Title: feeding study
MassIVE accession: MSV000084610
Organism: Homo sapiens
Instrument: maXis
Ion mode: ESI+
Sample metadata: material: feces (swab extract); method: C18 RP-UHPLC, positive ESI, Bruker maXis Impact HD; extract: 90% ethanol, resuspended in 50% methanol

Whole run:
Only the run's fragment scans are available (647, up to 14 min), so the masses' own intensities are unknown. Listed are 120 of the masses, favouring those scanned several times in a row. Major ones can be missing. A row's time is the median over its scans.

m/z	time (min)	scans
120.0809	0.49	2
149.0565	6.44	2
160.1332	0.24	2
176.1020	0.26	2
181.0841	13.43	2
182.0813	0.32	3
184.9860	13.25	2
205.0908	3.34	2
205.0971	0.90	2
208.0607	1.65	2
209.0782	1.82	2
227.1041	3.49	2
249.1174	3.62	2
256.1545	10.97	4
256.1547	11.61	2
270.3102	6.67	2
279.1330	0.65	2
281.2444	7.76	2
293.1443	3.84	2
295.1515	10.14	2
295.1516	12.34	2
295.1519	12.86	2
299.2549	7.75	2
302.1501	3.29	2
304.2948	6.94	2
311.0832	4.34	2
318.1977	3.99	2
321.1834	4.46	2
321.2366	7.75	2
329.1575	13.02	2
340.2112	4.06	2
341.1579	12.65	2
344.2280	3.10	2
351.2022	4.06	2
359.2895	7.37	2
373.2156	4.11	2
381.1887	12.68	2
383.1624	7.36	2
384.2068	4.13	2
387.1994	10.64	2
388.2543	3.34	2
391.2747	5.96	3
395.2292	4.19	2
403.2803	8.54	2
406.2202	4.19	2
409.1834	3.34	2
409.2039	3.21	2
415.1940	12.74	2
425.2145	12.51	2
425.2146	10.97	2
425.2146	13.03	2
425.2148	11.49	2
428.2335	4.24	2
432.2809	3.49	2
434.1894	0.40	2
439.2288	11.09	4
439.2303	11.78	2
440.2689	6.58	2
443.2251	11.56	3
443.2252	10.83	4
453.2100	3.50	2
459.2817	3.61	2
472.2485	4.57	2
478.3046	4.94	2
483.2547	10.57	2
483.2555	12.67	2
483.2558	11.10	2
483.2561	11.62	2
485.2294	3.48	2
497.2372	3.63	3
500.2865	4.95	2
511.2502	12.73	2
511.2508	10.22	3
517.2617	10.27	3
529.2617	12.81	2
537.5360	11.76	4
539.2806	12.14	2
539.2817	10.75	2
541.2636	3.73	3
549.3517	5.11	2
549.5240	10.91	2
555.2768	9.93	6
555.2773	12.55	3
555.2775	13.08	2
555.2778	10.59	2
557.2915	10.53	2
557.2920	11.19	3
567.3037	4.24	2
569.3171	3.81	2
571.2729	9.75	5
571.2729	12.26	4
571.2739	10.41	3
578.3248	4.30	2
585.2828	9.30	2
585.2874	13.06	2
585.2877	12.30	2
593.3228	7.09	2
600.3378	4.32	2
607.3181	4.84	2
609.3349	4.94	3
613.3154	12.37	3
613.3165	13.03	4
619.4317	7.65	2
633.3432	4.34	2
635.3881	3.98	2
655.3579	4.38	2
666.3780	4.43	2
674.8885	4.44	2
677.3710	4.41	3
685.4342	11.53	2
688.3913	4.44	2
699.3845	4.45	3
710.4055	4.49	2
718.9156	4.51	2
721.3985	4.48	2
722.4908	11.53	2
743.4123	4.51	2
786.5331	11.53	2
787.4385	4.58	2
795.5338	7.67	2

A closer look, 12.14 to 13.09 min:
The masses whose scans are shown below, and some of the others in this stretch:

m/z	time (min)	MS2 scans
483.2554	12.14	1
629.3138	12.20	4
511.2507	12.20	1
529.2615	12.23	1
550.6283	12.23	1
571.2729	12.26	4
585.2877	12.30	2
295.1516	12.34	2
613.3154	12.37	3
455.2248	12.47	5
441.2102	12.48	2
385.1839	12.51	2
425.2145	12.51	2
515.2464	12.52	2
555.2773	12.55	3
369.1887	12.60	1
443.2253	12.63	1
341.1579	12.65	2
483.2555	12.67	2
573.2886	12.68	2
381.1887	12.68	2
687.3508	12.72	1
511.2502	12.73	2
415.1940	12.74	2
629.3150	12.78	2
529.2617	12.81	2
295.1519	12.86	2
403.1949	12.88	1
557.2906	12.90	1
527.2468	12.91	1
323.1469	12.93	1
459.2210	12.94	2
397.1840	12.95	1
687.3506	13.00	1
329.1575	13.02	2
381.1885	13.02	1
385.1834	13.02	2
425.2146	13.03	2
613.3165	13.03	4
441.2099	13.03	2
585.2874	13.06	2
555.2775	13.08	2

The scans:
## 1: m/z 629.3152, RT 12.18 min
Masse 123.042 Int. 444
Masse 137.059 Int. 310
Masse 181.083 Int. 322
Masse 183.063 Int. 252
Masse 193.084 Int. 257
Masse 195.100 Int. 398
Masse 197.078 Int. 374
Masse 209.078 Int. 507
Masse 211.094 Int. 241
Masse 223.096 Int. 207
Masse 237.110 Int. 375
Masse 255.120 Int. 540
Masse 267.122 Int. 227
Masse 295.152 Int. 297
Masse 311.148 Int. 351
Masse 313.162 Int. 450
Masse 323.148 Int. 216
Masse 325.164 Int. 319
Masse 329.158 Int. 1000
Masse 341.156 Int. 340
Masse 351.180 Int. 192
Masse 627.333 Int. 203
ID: Formula candidates: C29H50NaO13+ 0.10.

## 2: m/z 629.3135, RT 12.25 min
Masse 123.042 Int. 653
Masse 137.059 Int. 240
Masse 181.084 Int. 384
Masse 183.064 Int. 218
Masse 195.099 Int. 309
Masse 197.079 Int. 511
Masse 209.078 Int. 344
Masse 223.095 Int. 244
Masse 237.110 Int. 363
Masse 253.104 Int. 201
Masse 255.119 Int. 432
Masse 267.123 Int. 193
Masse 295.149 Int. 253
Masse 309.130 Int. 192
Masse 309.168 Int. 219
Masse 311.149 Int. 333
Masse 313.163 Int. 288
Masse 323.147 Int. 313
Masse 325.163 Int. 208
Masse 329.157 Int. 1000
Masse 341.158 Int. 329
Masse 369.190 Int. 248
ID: Formula candidates: C29H50NaO13+ 0.10.

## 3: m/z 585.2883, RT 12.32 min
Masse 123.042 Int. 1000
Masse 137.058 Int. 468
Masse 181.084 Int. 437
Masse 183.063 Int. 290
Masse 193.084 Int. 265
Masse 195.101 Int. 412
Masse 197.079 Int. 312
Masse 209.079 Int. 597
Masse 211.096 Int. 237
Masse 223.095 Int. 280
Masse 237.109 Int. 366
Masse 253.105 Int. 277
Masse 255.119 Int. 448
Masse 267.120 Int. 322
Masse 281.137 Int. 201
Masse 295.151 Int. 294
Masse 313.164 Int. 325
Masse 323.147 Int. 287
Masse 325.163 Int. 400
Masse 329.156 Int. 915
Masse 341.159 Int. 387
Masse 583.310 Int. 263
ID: Formula candidates: C27H46NaO12+ 0.09.

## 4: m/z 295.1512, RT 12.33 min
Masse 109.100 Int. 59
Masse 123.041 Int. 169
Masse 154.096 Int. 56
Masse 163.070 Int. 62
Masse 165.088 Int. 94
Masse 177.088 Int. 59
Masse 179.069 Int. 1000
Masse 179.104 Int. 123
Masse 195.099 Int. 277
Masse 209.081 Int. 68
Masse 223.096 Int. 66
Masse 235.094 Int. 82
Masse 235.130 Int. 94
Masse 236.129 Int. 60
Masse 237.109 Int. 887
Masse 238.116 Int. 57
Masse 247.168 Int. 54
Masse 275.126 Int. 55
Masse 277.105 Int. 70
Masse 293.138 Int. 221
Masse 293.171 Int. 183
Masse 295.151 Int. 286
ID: Best ion formula, uncertain: C14H24NaO5+. (p = 0.80).
Assigned peaks:
295.151 = precursor
235.130 = C12H20NaO3+ loss of C2H4O2
235.094 = C11H16NaO4+ loss of C3H8O
179.104 = C9H16NaO2+ loss of C5H8O3
179.069 = C8H12NaO3+ loss of C6H12O2
177.088 = C9H14NaO2+ loss of C5H10O3
165.088 = C8H14NaO2+ loss of C6H10O3
Chance of each structure for C14H24O5 [M+Na]+:
1,2-bis[(4S)-2,2-dimethyl-1,3-dioxolan-4-yl]but-3-en-2-ol, C=CC(O)(CC1COC(C)(C)O1)C1COC(C)(C)O1, p=0.16
not listed, p=0.84

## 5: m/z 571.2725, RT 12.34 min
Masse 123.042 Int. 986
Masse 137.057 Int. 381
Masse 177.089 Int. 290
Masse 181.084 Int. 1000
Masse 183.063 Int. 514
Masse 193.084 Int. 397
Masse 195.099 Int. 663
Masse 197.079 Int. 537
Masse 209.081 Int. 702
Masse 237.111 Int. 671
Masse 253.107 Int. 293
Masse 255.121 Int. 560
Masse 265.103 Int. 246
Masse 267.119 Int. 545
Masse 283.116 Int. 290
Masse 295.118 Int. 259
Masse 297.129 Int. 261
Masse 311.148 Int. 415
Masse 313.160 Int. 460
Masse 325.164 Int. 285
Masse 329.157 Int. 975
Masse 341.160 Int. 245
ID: Formula candidates: C26H44NaO12+ 0.11.

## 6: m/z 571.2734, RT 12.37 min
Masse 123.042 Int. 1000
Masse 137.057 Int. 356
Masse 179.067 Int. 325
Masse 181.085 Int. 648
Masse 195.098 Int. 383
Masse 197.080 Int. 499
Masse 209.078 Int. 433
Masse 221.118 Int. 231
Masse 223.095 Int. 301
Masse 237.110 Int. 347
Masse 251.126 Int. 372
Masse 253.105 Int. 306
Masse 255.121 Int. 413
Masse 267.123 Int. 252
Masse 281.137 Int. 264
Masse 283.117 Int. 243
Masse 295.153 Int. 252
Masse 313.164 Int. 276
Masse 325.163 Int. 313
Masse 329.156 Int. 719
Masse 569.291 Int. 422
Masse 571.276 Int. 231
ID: Formula candidates: C26H44NaO12+ 0.10.

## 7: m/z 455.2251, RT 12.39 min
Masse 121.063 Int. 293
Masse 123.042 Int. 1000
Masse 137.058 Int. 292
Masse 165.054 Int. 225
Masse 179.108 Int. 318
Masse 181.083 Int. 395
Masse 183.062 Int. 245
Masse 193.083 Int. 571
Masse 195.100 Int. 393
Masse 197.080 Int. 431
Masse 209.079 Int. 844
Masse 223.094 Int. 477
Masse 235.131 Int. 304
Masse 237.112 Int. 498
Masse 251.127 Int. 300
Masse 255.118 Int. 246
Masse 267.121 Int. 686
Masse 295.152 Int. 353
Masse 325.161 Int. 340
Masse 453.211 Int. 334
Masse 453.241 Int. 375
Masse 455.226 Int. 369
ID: C21H36NaO9+; most likely C21H36O9 as [M+Na]+. No structure assigned. (p = 0.88).
Assigned peaks:
455.226 = precursor
325.161 = C15H26NaO6+ loss of C6H10O3
223.094 = C10H16NaO4+
193.083 = C9H14NaO3+
183.062 = C7H12NaO4+
179.108 = C11H15O2+
121.063 = C6H10NaO+

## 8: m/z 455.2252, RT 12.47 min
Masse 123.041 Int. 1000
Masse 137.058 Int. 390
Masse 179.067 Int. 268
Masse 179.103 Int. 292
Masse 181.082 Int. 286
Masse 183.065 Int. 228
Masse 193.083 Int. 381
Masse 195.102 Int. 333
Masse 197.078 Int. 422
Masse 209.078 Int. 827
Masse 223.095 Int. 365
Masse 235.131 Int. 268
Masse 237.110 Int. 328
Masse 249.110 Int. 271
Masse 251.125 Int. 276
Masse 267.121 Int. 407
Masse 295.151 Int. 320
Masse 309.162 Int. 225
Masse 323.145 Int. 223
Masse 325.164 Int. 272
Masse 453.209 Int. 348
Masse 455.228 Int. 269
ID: C21H36NaO9+; most likely C21H36O9 as [M+Na]+. No structure assigned. This scan alone may not settle the call. (p = 0.78).
Assigned peaks:
455.228 = precursor
323.145 = C15H24NaO6+ loss of C6H12O3
251.125 = C12H20NaO4+
249.110 = C12H18NaO4+
193.083 = C9H14NaO3+
179.103 = C9H16NaO2+
179.067 = C8H12NaO3+

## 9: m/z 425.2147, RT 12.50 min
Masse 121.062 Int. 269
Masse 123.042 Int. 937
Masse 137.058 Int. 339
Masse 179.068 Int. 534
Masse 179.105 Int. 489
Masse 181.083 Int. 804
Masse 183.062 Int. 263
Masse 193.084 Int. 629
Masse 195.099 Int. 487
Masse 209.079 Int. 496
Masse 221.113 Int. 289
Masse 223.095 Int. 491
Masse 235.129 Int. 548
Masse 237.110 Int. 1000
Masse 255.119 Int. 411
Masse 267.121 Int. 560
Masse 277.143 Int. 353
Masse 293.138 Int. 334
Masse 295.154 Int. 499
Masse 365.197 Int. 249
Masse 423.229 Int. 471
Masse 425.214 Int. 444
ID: C20H34NaO8+; most likely C20H34O8 as [M+Na]+. No structure assigned. This scan alone may not settle the call. (p = 0.86).
Assigned peaks:
425.214 = precursor
293.138 = C14H22NaO5+ loss of C6H12O3
277.143 = C14H22NaO4+ loss of C6H12O4
235.129 = C12H20NaO3+ loss of C8H14O5
221.113 = C11H18NaO3+
193.084 = C9H14NaO3+
183.062 = C7H12NaO4+
179.105 = C9H16NaO2+
179.068 = C8H12NaO3+
121.062 = C6H10NaO+

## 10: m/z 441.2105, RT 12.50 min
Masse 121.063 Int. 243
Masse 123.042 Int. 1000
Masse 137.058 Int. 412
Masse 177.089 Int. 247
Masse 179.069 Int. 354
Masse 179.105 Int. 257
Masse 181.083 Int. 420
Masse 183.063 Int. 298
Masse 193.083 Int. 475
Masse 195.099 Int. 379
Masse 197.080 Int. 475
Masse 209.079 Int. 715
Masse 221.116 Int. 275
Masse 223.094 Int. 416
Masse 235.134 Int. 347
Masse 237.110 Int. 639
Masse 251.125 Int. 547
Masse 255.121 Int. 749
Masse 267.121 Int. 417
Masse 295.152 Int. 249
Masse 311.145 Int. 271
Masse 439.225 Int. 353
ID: Precursor loses C6H10O4 to 295.152. Formula candidates: C20H34NaO9+ 0.12.

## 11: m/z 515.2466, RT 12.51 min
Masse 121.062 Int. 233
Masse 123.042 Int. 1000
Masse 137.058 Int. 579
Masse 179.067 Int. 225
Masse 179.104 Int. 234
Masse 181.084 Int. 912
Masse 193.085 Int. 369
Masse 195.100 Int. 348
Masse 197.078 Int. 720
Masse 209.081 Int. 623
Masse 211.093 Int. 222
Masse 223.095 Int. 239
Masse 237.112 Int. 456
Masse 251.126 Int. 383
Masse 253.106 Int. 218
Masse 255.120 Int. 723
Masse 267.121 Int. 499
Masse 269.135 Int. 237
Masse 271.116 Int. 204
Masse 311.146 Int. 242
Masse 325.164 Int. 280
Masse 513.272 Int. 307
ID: Best ion formula, uncertain: C21H35N6O9+. The call may need more than this one scan. (p = 0.68).
Assigned peaks:
121.062 = C3H9N2O3+

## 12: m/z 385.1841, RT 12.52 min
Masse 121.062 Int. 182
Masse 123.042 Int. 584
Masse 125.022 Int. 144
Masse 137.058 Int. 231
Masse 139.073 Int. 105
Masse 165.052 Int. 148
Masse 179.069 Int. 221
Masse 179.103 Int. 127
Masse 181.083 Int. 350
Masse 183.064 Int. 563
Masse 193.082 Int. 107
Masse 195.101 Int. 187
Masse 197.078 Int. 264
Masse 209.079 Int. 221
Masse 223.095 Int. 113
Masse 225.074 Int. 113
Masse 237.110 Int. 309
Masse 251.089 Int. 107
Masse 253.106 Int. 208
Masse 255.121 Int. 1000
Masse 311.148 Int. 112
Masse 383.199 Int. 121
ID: Best ion formula, uncertain: C17H30NaO8+. (p = 0.60).
Assigned peaks:
253.106 = C11H18NaO5+ loss of C6H12O3
251.089 = C11H16NaO5+ loss of C6H14O3
225.074 = C9H14NaO5+ loss of C8H16O3
223.095 = C10H16NaO4+ loss of C7H14O4
179.103 = C9H16NaO2+
165.052 = C7H10NaO3+
139.073 = C6H12NaO2+
125.022 = C4H6NaO3+
121.062 = C6H10NaO+

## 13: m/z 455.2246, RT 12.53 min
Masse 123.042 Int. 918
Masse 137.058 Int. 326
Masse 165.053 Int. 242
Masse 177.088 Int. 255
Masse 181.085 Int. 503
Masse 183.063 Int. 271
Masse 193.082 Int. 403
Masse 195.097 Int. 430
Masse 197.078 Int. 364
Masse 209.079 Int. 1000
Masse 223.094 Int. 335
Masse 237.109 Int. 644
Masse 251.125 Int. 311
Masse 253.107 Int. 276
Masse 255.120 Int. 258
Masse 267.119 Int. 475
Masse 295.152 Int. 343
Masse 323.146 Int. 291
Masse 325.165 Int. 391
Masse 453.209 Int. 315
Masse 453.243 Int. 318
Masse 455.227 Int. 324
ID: C21H36NaO9+; most likely C21H36O9 as [M+Na]+. No structure assigned. This scan alone may not settle the call. (p = 0.76).
Assigned peaks:
455.227 = precursor
323.146 = C15H24NaO6+ loss of C6H12O3
267.119 = C12H20NaO5+ loss of C9H16O4
251.125 = C12H20NaO4+
223.094 = C10H16NaO4+
193.082 = C9H14NaO3+
183.063 = C7H12NaO4+
177.088 = C9H14NaO2+
165.053 = C7H10NaO3+

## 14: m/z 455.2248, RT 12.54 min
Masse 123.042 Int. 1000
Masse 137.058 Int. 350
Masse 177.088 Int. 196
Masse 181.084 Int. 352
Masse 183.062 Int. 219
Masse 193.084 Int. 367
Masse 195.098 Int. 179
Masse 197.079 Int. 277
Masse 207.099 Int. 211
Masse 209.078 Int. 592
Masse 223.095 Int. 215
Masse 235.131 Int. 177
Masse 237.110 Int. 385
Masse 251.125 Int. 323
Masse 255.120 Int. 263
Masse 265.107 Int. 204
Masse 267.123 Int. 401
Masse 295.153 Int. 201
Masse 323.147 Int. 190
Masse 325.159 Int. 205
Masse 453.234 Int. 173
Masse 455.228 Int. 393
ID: C21H36NaO9+; most likely C21H36O9 as [M+Na]+. No structure assigned. (p = 0.90).
Assigned peaks:
455.228 = precursor
323.147 = C15H24NaO6+ loss of C6H12O3
265.107 = C12H18NaO5+ loss of C9H18O4
251.125 = C12H20NaO4+
207.099 = C10H16NaO3+
193.084 = C9H14NaO3+
183.062 = C7H12NaO4+
177.088 = C9H14NaO2+

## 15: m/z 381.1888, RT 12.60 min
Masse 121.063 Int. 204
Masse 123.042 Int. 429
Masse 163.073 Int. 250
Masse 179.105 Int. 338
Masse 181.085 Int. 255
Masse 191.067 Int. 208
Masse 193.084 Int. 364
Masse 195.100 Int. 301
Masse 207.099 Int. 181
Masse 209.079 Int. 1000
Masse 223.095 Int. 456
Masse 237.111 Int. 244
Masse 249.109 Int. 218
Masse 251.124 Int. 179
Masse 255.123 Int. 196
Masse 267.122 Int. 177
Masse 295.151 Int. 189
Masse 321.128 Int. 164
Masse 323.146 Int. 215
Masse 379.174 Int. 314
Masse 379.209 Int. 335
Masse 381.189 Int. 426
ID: C18H30NaO7+; most likely C18H30O7 as [M+Na]+. No structure assigned. This scan alone may not settle the call. (p = 0.88).
Assigned peaks:
381.189 = precursor
321.128 = C15H22NaO6+ loss of C3H8O
295.151 = C14H24NaO5+ loss of C4H6O2
251.124 = C12H20NaO4+ loss of C6H10O3
249.109 = C12H18NaO4+ loss of C6H12O3
207.099 = C10H16NaO3+ loss of C8H14O4
191.067 = C9H12NaO3+ loss of C9H18O4
179.105 = C9H16NaO2+
163.073 = C8H12NaO2+
121.063 = C6H10NaO+

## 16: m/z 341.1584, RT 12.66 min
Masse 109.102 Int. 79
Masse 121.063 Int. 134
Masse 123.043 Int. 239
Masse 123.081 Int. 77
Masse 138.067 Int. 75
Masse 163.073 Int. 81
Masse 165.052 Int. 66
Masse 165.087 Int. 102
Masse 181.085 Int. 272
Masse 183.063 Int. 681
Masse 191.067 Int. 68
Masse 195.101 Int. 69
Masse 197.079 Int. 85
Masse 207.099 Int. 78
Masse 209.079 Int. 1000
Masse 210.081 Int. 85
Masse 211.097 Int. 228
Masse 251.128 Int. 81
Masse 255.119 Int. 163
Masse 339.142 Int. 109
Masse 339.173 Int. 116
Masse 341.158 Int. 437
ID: Best ion formula, uncertain: C15H26NaO7+. The call may need more than this one scan. (p = 0.54).
Assigned peaks:
341.158 = precursor
207.099 = C10H16NaO3+ loss of C5H10O4
191.067 = C9H12NaO3+ loss of C6H14O4
183.063 = C7H12NaO4+ loss of C8H14O3
165.087 = C8H14NaO2+ loss of C7H12O5
165.052 = C7H10NaO3+ loss of C8H16O4
163.073 = C8H12NaO2+ loss of C7H14O5
121.063 = C6H10NaO+
109.102 = C8H13+

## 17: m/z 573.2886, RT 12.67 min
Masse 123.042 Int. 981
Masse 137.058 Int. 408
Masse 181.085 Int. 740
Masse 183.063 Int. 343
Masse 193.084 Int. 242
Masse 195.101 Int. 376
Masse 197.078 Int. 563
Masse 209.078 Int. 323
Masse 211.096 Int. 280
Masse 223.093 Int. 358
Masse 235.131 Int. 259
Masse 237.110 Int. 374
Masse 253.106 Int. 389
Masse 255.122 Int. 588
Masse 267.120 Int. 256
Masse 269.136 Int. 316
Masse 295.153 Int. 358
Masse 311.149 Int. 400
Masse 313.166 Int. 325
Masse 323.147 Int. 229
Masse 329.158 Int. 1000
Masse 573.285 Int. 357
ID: Formula candidates: C26H46NaO12+ 0.12.

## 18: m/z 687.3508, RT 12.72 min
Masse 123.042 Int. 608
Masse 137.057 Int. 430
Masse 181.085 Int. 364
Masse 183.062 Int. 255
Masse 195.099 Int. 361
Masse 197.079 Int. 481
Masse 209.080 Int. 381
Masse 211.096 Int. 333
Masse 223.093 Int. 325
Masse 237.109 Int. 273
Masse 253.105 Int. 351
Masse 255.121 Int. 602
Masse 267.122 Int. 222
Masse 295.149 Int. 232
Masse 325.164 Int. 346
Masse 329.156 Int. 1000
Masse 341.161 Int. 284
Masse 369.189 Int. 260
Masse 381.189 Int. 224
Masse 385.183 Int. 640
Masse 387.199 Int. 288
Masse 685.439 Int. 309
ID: Formula candidates: C39H52NaO9+ 0.10.

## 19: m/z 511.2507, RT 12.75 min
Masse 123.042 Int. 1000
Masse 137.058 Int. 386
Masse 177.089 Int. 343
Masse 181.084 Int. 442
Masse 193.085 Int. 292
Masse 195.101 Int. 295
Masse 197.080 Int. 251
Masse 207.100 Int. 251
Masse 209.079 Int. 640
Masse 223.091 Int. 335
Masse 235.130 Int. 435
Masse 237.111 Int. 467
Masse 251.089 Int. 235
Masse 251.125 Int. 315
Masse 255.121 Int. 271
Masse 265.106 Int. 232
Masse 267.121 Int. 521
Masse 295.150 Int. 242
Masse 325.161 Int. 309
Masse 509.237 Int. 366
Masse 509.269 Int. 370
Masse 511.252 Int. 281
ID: Best ion formula, uncertain: C22H35N6O8+. The call may need more than this one scan. (p = 0.65)

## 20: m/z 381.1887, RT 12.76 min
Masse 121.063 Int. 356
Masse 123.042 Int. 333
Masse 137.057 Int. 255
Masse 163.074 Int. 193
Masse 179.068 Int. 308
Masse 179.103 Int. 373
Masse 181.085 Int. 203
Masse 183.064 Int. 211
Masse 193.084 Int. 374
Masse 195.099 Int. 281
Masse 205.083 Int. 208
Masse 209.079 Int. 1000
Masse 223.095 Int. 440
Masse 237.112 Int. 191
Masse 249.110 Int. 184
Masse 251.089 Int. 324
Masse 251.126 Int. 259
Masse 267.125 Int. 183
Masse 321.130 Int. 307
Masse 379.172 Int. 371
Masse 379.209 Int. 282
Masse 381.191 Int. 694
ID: C18H30NaO7+; most likely C18H30O7 as [M+Na]+. No structure assigned. This scan alone may not settle the call. (p = 0.89).
Assigned peaks:
381.191 = precursor
321.130 = C15H22NaO6+ loss of C3H8O
267.125 = C14H19O5+
251.089 = C11H16NaO5+ loss of C7H14O2
249.110 = C12H18NaO4+ loss of C6H12O3
205.083 = C10H14NaO3+ loss of C8H16O4
193.084 = C9H14NaO3+ loss of C9H16O4
179.103 = C9H16NaO2+
179.068 = C8H12NaO3+
163.074 = C8H12NaO2+
121.063 = C6H10NaO+

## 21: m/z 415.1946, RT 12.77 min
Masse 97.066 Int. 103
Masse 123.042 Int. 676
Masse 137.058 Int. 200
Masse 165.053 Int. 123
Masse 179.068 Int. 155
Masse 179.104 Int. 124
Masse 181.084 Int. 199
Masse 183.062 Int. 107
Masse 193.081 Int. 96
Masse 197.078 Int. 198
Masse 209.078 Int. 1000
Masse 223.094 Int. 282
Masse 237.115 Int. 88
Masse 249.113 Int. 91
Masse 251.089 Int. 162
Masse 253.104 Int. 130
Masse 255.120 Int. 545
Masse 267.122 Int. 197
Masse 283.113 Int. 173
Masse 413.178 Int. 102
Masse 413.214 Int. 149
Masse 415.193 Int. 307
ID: Best ion formula, uncertain: C18H32NaO9+. Another ion of the same compound would help confirm this. (p = 0.84).
Assigned peaks:
415.193 = precursor
283.113 = C12H20NaO6+ loss of C6H12O3
267.122 = C12H20NaO5+ loss of C6H12O4
253.104 = C11H18NaO5+ loss of C7H14O4
251.089 = C11H16NaO5+ loss of C7H16O4
249.113 = C12H18NaO4+ loss of C6H14O5
223.094 = C10H16NaO4+ loss of C8H16O5
183.062 = C7H12NaO4+
179.104 = C9H16NaO2+
179.068 = C8H12NaO3+
165.053 = C7H10NaO3+
97.066 = C6H9O+

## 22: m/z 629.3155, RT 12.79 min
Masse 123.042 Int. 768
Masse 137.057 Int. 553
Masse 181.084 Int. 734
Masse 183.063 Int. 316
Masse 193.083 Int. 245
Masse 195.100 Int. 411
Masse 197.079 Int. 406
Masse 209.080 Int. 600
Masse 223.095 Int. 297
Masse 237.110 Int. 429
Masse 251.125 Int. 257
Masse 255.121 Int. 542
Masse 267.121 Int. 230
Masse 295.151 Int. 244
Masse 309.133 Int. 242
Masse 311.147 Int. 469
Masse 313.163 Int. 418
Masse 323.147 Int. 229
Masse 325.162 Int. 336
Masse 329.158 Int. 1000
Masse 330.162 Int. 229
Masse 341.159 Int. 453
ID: Formula candidates: C29H50NaO13+ 0.10.

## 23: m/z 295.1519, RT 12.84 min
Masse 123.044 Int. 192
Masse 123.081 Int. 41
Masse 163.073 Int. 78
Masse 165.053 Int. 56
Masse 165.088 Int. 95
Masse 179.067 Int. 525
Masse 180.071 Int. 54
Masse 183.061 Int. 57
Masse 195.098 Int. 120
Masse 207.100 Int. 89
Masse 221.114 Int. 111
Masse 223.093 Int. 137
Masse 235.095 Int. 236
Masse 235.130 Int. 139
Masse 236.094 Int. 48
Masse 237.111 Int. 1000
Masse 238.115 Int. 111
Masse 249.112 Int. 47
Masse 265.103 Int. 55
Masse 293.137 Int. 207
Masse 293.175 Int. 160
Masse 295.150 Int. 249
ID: Best ion formula, uncertain: C14H24NaO5+. (p = 0.80).
Assigned peaks:
295.150 = precursor
265.103 = C12H18NaO5+ loss of C2H6
249.112 = C12H18NaO4+ loss of C2H6O
235.130 = C12H20NaO3+ loss of C2H4O2
235.095 = C11H16NaO4+ loss of C3H8O
223.093 = C10H16NaO4+ loss of C4H8O
221.114 = C11H18NaO3+ loss of C3H6O2
179.067 = C8H12NaO3+ loss of C6H12O2
165.088 = C8H14NaO2+ loss of C6H10O3
165.053 = C7H10NaO3+ loss of C7H14O2
163.073 = C8H12NaO2+ loss of C6H12O3
Chance of each structure for C14H24O5 [M+Na]+:
1,2-bis[(4S)-2,2-dimethyl-1,3-dioxolan-4-yl]but-3-en-2-ol, C=CC(O)(CC1COC(C)(C)O1)C1COC(C)(C)O1, p=0.16
not listed, p=0.84

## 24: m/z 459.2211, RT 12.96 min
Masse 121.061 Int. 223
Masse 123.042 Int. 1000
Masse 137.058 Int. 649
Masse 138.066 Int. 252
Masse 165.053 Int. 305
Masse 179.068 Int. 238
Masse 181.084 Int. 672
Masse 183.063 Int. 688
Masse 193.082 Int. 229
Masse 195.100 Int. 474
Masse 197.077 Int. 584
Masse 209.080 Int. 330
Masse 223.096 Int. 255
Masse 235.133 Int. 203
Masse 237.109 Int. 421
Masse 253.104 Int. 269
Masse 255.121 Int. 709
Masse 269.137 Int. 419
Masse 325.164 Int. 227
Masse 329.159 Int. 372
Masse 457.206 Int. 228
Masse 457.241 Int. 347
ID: Formula candidates: C20H36NaO10+ 0.13.

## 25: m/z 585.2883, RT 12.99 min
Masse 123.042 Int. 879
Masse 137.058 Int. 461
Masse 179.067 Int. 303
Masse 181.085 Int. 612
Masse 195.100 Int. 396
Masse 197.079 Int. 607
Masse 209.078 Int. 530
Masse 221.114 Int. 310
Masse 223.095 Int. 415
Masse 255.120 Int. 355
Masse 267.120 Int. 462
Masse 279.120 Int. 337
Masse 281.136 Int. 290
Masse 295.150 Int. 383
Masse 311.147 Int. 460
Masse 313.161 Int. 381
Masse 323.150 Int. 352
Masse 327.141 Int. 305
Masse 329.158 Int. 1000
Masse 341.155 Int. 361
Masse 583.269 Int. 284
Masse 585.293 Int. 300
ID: Formula candidates: C27H46NaO12+ 0.11.

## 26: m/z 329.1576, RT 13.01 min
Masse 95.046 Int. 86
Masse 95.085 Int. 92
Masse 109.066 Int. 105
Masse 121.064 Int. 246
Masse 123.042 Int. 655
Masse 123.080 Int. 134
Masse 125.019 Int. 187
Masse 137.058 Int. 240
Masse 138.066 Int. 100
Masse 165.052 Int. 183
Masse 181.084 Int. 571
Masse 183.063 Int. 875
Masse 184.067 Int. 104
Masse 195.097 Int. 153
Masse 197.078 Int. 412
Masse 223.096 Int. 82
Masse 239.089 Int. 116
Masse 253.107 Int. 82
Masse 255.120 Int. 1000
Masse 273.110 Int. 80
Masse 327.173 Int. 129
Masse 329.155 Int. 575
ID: C14H26NaO7+; most likely C14H26O7 as [M+Na]+. No structure assigned. This scan alone may not settle the call. (p = 0.73).
Assigned peaks:
329.155 = precursor
239.089 = C10H16NaO5+ loss of C4H10O2
183.063 = C7H12NaO4+ loss of C7H14O3
165.052 = C7H10NaO3+ loss of C7H16O4
109.066 = C7H9O+
95.085 = C7H11+
95.046 = C4H8NaO+

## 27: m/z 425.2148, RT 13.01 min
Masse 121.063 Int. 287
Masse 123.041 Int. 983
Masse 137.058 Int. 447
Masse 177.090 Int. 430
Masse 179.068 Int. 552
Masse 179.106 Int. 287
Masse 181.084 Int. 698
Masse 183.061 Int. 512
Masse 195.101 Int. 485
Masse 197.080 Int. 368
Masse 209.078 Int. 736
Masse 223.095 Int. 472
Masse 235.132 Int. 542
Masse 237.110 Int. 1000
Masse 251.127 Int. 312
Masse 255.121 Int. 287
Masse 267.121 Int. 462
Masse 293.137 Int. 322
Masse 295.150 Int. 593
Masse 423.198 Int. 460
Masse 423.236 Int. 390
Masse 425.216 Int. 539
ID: C20H34NaO8+; most likely C20H34O8 as [M+Na]+. No structure assigned. This scan alone may not settle the call. (p = 0.86).
Assigned peaks:
425.216 = precursor
295.150 = C14H24NaO5+ loss of C6H10O3
293.137 = C14H22NaO5+ loss of C6H12O3
183.061 = C7H12NaO4+
179.068 = C8H12NaO3+
121.063 = C6H10NaO+

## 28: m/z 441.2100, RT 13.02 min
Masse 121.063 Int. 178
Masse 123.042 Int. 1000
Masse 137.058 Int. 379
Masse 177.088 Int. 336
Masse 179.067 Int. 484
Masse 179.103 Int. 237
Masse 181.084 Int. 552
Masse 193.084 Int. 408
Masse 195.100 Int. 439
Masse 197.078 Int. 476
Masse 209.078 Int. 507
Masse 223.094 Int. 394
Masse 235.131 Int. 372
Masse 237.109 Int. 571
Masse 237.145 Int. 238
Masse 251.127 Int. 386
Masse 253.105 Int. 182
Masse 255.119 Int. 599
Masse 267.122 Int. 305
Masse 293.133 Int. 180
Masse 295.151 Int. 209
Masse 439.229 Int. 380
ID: Precursor loses C6H10O4 to 295.151. Formula candidates: C20H34NaO9+ 0.12.

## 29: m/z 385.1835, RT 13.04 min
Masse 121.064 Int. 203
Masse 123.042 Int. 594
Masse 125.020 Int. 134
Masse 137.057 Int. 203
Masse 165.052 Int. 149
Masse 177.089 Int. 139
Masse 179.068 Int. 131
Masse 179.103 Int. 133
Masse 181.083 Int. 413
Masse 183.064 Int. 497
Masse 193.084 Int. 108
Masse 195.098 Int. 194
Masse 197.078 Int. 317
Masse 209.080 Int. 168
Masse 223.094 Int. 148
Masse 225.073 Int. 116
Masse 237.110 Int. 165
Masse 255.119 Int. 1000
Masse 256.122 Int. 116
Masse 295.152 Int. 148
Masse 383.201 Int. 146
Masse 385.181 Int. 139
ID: Best ion formula, uncertain: C17H30NaO8+. (p = 0.60).
Assigned peaks:
385.181 = precursor
225.073 = C9H14NaO5+ loss of C8H16O3
223.094 = C10H16NaO4+ loss of C7H14O4
179.103 = C9H16NaO2+
179.068 = C8H12NaO3+
177.089 = C9H14NaO2+
165.052 = C7H10NaO3+
125.020 = C4H6NaO3+

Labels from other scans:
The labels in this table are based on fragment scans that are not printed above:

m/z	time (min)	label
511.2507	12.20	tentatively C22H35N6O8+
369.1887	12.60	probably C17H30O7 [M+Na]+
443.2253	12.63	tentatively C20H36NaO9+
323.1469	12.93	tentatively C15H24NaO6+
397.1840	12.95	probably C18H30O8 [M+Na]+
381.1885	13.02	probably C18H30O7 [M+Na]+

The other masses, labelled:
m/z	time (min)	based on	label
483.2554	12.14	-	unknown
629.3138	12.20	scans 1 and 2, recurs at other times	unknown (perhaps background, or a peak's tail)
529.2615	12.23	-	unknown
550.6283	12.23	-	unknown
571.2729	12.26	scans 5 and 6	unknown
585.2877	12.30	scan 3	unknown
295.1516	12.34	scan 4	tentatively C14H24NaO5+
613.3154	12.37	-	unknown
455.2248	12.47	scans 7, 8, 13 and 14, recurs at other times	probably C21H36O9 [M+Na]+ (perhaps background, or a peak's tail)
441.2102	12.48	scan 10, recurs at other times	unknown (perhaps background, or a peak's tail)
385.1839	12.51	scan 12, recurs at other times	tentatively C17H30NaO8+ (perhaps background, or a peak's tail)
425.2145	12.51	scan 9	probably C20H34O8 [M+Na]+
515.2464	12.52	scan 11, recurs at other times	tentatively C21H35N6O9+ (perhaps background, or a peak's tail)
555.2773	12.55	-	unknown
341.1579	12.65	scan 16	tentatively C15H26NaO7+
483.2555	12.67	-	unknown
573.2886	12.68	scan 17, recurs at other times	unknown (perhaps background, or a peak's tail)
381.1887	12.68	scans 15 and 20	probably C18H30O7 [M+Na]+
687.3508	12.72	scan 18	unknown
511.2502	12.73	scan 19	tentatively C22H35N6O8+
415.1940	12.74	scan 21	tentatively C18H32NaO9+
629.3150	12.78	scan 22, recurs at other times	unknown (perhaps background, or a peak's tail)
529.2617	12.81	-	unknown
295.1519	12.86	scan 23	tentatively C14H24NaO5+
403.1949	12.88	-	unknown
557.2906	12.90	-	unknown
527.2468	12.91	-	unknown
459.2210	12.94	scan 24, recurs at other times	unknown (perhaps background, or a peak's tail)
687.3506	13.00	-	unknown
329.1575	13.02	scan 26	probably C14H26O7 [M+Na]+
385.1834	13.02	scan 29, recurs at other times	tentatively C17H30NaO8+ (perhaps background, or a peak's tail)
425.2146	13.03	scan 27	probably C20H34O8 [M+Na]+
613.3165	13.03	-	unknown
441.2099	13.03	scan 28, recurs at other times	unknown (perhaps background, or a peak's tail)
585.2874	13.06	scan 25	unknown
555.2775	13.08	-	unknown